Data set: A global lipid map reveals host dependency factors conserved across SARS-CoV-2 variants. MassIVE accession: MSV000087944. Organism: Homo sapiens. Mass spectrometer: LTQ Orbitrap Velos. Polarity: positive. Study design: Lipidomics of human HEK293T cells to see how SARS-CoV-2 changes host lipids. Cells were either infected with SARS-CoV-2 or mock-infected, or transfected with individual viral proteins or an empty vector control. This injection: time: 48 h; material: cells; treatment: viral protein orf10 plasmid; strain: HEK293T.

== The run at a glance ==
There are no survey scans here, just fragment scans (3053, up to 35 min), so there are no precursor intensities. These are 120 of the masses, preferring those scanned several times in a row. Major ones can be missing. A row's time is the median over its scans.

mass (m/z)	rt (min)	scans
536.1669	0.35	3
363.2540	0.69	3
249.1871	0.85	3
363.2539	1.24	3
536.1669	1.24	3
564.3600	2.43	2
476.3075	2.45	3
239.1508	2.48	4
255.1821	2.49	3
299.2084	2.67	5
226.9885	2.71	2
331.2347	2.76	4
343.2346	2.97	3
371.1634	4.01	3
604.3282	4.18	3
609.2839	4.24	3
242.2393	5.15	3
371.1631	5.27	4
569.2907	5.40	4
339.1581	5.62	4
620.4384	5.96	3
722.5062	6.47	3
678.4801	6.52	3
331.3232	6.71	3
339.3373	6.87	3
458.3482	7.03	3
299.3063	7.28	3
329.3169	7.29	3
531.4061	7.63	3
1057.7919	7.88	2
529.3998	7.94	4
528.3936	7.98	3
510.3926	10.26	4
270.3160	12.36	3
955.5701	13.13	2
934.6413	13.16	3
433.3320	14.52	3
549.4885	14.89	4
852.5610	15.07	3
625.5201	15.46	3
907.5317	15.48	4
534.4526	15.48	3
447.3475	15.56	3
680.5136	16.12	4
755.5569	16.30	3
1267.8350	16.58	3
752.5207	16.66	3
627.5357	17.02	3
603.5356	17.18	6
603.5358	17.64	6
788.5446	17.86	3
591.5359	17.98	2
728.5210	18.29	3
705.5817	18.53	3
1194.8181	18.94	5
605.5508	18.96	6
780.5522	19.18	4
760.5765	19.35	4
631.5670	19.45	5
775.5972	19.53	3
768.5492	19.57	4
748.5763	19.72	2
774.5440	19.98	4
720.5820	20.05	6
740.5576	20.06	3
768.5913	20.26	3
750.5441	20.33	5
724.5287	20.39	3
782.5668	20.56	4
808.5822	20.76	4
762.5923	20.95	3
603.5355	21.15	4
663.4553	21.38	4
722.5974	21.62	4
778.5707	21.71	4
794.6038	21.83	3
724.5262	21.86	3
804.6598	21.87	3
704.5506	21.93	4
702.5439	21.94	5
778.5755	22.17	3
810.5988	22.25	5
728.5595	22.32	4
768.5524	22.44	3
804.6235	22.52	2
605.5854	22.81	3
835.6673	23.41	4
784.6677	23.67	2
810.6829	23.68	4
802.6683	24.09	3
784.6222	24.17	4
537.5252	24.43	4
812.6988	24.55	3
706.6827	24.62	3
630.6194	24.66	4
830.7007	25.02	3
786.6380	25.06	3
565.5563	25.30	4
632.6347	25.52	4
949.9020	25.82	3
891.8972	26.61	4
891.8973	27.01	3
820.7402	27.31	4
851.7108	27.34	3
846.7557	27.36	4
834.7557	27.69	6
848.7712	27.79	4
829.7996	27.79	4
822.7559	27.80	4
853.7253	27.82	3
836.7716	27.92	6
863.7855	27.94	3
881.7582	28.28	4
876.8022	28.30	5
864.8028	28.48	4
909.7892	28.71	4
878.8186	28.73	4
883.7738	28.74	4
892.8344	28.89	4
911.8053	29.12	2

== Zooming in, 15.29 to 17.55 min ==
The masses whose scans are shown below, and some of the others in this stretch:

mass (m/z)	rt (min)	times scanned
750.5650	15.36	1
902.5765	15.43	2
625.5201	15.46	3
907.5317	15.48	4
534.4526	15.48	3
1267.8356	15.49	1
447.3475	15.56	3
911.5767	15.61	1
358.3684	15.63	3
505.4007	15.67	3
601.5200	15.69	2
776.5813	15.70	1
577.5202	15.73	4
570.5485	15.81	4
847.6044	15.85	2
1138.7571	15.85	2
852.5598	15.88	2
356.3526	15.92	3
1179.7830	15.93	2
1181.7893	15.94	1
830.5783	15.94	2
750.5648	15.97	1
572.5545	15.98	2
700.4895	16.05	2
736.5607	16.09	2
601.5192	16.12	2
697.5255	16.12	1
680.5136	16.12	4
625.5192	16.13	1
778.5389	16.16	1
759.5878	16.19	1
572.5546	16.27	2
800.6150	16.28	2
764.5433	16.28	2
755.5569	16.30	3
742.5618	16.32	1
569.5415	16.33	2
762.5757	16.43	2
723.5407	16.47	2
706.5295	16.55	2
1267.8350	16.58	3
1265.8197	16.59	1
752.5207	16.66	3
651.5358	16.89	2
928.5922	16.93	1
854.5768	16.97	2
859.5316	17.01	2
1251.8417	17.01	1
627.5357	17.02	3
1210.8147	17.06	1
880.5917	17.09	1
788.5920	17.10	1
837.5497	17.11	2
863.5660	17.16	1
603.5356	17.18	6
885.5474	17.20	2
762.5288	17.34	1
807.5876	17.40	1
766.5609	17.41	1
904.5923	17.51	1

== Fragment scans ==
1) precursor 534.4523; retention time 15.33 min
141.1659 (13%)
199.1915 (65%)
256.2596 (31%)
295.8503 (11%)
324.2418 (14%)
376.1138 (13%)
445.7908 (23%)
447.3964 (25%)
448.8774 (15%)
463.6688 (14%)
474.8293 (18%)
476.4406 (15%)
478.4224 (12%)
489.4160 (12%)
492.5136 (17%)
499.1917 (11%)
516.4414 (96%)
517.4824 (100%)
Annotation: Ion formula probably C33H60NO4+. Some main peaks are unassigned, so the spectrum may be mixed.

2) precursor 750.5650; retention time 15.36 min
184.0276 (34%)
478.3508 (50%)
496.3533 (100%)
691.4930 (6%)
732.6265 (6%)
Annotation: Ion formula probably C40H81NO9P+. This scan alone may not settle the call. (p = 0.81).
Peak formulas, by exact mass:
691.4930 C37H72O9P+

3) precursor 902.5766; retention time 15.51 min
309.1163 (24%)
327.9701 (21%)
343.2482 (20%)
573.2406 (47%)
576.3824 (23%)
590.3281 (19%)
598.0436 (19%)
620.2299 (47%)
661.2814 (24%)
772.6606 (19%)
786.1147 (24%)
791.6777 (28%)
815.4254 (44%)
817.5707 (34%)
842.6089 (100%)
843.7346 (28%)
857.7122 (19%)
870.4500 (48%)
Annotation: Ion formula probably C47H85NO13P+. Some main peaks are unassigned, so the spectrum may be mixed.

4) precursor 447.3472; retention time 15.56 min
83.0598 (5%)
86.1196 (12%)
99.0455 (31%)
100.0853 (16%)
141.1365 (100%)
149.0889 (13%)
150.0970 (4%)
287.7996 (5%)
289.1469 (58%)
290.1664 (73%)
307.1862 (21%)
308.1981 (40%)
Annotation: Ion formula probably C28H47O4+. This scan alone may not settle the call. Some main peaks are unassigned, so the spectrum may be mixed.

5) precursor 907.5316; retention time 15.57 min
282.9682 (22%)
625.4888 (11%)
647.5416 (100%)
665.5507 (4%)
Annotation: Likely formula C47H81O13P ([M+Na]+, ion C47H81NaO13P+). This scan alone may not settle the call. (p = 0.91).
Peak formulas, by exact mass:
647.5416 C44H71O3+

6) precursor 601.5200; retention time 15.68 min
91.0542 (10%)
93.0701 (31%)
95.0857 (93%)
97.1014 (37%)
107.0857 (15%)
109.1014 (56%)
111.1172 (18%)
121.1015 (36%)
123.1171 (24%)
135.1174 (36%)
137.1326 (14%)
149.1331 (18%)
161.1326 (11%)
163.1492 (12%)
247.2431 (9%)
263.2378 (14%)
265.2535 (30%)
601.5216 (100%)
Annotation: Likely formula C39H70O5 ([M+H-H2O]+, ion C39H69O4+). (p = 0.82).
Peak formulas, by exact mass:
601.5216 C39H69O4+ precursor
265.2535 C18H33O+
263.2378 C18H31O+
247.2431 C18H31+
163.1492 C12H19+
161.1326 C12H17+
149.1331 C11H17+
137.1326 C10H17+
135.1174 C10H15+
123.1171 C9H15+
121.1015 C9H13+
111.1172 C8H15+
109.1014 C8H13+
107.0857 C8H11+
97.1014 C7H13+
95.0857 C7H11+
93.0701 C7H9+
91.0542 C7H7+

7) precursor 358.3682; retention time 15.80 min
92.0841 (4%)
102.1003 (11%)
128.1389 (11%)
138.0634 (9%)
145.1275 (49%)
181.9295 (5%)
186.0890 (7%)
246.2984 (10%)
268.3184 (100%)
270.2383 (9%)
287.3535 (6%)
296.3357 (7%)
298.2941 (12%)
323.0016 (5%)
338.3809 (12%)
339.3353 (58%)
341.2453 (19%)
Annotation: Ion formula probably C22H48NO2+.

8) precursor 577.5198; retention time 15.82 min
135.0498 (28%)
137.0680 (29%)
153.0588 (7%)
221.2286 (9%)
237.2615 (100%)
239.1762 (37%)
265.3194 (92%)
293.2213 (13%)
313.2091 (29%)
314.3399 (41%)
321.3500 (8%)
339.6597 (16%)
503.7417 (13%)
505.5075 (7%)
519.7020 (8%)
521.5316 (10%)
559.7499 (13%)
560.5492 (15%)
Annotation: Ion formula probably C37H69O4+. Some main peaks are unassigned, so the spectrum may be mixed.

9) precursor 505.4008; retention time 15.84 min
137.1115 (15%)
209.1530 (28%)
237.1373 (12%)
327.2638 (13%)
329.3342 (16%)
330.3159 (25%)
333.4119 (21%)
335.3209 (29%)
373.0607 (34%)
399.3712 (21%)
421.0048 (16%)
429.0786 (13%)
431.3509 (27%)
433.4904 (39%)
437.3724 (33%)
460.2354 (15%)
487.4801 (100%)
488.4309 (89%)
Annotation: Ion formula probably C30H53N2O4+. This scan alone may not settle the call. Some main peaks are unassigned, so the spectrum may be mixed.

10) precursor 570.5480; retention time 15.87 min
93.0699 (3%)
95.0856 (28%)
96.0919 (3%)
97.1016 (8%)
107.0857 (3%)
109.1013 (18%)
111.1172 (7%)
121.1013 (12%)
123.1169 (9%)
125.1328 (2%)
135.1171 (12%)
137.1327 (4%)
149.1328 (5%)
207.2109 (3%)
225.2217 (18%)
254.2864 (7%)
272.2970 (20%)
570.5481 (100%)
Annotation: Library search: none. No confident formula. Fragments with one fitting formula: 149.1328 C11H17+, 137.1327 C10H17+, 135.1171 C10H15+, 125.1328 C9H17+, 123.1169 C9H15+, 121.1013 C9H13+, 111.1172 C8H15+, 109.1013 C8H13+, 107.0857 C8H11+, 97.1016 C7H13+, 95.0856 C7H11+, 93.0699 C7H9+.

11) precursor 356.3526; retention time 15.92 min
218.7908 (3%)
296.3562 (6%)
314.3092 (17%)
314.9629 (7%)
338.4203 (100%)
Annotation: Ion formula probably C22H46NO2+. Some main peaks are unassigned, so the spectrum may be mixed.

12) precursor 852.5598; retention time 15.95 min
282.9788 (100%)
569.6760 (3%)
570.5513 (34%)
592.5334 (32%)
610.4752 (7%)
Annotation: Likely the lipid PI 34:2 (C43H79O13P, [M+NH4]+). This scan alone may not settle the call. (p = 0.72)

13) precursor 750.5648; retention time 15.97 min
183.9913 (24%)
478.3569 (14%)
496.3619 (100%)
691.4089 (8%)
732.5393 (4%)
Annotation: Ion formula probably C40H81NO9P+. This scan alone may not settle the call.

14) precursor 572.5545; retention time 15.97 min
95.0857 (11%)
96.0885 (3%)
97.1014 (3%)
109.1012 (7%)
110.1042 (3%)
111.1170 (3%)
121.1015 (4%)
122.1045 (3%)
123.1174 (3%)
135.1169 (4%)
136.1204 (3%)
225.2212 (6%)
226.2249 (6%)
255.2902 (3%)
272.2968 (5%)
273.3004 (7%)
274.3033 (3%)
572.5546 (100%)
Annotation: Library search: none. No confident formula. Fragments with one fitting formula: 135.1169 C10H15+, 123.1174 C9H15+, 121.1015 C9H13+, 111.1170 C8H15+, 109.1012 C8H13+, 97.1014 C7H13+, 95.0857 C7H11+.

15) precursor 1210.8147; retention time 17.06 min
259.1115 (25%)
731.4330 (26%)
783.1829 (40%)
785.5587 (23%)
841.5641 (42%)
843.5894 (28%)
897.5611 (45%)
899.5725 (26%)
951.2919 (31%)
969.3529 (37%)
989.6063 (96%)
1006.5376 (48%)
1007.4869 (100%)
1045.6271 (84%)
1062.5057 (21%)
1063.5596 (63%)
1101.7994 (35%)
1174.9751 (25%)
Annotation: Likely formula C61H109N11O12 ([M+Na]+, ion C61H109N11NaO12+). Some main peaks are unassigned, so the spectrum may be mixed.

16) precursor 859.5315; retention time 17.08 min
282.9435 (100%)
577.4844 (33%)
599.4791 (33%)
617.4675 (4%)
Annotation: Ion formula probably C43H81NaO13P+. This scan alone may not settle the call.

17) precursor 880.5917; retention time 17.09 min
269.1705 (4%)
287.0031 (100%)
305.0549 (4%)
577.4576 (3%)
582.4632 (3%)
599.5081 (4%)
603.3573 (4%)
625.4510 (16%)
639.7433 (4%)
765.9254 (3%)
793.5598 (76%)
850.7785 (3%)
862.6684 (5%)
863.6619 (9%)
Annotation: A weak lead: PI 36:2, C45H83O13P, [M+NH4]+. (p = 0.58).
Peak formulas, by exact mass:
793.5598 C42H82O11P+
287.0031 C10H7O10+

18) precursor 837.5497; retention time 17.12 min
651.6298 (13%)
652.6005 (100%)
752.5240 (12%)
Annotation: Ion formula probably C46H79NO10P+. What was isolated is the M+1 isotope of that ion.

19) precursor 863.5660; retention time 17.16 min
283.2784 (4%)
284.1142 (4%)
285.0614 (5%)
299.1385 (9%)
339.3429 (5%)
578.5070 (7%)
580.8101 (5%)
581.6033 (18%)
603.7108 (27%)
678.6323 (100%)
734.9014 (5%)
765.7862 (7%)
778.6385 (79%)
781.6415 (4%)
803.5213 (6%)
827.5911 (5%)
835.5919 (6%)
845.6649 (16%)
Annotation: Ion formula probably C45H84O13P+. This ion alone may not settle the call. Some main peaks are unassigned, so the spectrum may be mixed.

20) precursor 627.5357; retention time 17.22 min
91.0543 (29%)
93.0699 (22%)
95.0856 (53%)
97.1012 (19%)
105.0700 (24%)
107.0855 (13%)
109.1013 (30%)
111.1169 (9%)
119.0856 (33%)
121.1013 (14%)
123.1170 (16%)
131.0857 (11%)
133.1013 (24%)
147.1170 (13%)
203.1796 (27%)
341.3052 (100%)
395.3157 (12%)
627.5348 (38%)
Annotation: Ion formula probably C41H71O4+.
Peak formulas, by exact mass:
627.5348 C41H71O4+ precursor
395.3157 C24H43O4+
341.3052 C21H41O3+
203.1796 C15H23+
147.1170 C11H15+
133.1013 C10H13+
131.0857 C10H11+
123.1170 C9H15+
121.1013 C9H13+
119.0856 C9H11+
111.1169 C8H15+
109.1013 C8H13+
107.0855 C8H11+
105.0700 C8H9+
97.1012 C7H13+
95.0856 C7H11+
93.0699 C7H9+
91.0543 C7H7+

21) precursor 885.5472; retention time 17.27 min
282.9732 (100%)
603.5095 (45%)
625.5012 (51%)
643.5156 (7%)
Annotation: Likely formula C45H83O13P ([M+Na]+, ion C45H83NaO13P+). This scan alone may not settle the call. (p = 0.75).
Peak formulas, by exact mass:
625.5012 C35H70NaO7+

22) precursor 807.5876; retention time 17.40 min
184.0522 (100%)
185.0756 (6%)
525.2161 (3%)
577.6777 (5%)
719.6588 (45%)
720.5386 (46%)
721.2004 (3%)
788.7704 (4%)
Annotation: Likely the lipid PC 34:2;O2 (C42H80NO10P, [M+NH4]+). This scan alone may not settle the call. (p = 0.74)

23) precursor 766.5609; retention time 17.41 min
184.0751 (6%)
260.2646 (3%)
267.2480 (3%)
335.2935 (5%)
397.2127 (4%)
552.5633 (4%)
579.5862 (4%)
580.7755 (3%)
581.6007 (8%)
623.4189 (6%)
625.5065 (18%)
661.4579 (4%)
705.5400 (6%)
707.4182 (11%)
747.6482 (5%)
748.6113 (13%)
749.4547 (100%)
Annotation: Ion formula probably C40H81NO10P+. This scan alone may not settle the call. Some main peaks are unassigned, so the spectrum may be mixed.

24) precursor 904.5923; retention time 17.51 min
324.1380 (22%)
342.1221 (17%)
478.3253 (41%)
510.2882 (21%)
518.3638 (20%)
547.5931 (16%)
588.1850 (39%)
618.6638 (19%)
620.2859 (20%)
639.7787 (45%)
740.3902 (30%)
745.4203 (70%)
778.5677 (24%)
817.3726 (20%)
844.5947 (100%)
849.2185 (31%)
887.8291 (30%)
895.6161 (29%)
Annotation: Ion formula probably C47H87NO13P+.

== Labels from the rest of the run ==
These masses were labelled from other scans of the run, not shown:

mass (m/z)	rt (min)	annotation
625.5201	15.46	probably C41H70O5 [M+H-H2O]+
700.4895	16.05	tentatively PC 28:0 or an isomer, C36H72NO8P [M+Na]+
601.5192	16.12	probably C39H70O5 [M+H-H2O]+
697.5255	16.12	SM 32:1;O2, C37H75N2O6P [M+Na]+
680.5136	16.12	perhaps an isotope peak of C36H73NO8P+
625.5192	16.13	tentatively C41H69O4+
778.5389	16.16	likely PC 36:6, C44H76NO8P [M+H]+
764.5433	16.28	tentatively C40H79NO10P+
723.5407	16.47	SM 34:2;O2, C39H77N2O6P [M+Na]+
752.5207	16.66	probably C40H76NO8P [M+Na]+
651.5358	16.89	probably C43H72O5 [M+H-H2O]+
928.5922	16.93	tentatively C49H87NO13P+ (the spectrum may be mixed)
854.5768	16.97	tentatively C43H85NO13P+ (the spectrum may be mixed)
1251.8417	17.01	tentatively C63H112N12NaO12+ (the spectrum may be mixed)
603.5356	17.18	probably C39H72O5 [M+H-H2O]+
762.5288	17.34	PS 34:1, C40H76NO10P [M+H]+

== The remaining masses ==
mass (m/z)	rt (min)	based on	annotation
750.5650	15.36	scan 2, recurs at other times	tentatively C40H81NO9P+ (perhaps background, or a peak's tail)
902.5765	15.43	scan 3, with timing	probably [M+NH4]+ of the molecule that gives 907.5317 (C47H81O13P)
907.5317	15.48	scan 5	probably C47H81O13P [M+Na]+
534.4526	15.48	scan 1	tentatively C33H60NO4+ (the spectrum may be mixed)
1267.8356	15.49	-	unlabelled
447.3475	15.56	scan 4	tentatively C28H47O4+ (the spectrum may be mixed)
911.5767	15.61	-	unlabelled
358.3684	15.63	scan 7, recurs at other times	tentatively C22H48NO2+ (perhaps background, or a peak's tail)
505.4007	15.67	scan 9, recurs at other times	tentatively C30H53N2O4+ (the spectrum may be mixed) (perhaps background, or a peak's tail)
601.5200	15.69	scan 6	probably C39H70O5 [M+H-H2O]+
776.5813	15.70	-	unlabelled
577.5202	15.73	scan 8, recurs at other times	tentatively C37H69O4+ (the spectrum may be mixed) (perhaps background, or a peak's tail)
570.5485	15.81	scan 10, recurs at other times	unlabelled (perhaps background, or a peak's tail)
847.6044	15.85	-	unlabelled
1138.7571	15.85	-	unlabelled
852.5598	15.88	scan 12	likely PI 34:2, C43H79O13P [M+NH4]+
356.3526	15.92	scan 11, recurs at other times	tentatively C22H46NO2+ (the spectrum may be mixed) (perhaps background, or a peak's tail)
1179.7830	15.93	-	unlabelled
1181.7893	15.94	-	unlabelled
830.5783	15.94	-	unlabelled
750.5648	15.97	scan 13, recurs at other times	tentatively C40H81NO9P+ (perhaps background, or a peak's tail)
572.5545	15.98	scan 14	unlabelled
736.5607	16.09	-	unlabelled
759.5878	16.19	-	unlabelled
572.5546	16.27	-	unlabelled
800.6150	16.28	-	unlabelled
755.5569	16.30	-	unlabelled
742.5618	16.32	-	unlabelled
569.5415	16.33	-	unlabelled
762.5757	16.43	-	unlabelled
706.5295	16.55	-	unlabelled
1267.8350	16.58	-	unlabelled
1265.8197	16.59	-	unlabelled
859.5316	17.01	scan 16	tentatively C43H81NaO13P+
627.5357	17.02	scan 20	tentatively C41H71O4+
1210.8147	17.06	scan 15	probably C61H109N11O12 [M+Na]+ (the spectrum may be mixed)
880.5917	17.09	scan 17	tentatively PI 36:2, C45H83O13P [M+NH4]+
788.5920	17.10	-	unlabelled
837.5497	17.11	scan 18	perhaps an isotope peak of C46H79NO10P+
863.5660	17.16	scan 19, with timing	probably [M+H]+ of the molecule that gives 885.5474 (C45H83O13P)
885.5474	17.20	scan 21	probably C45H83O13P [M+Na]+
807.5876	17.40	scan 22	likely PC 34:2;O2, C42H80NO10P [M+NH4]+
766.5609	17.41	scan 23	tentatively C40H81NO10P+ (the spectrum may be mixed)
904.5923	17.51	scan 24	tentatively C47H87NO13P+

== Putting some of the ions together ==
- At 15.48 min, 2 masses probably come from one molecule, C47H81O13P: 907.5317 [M+Na]+ and 902.5765 [M+NH4]+.
- At 17.20 min, 2 masses probably come from one molecule, C45H83O13P: 885.5474 [M+Na]+ and 863.5660 [M+H]+.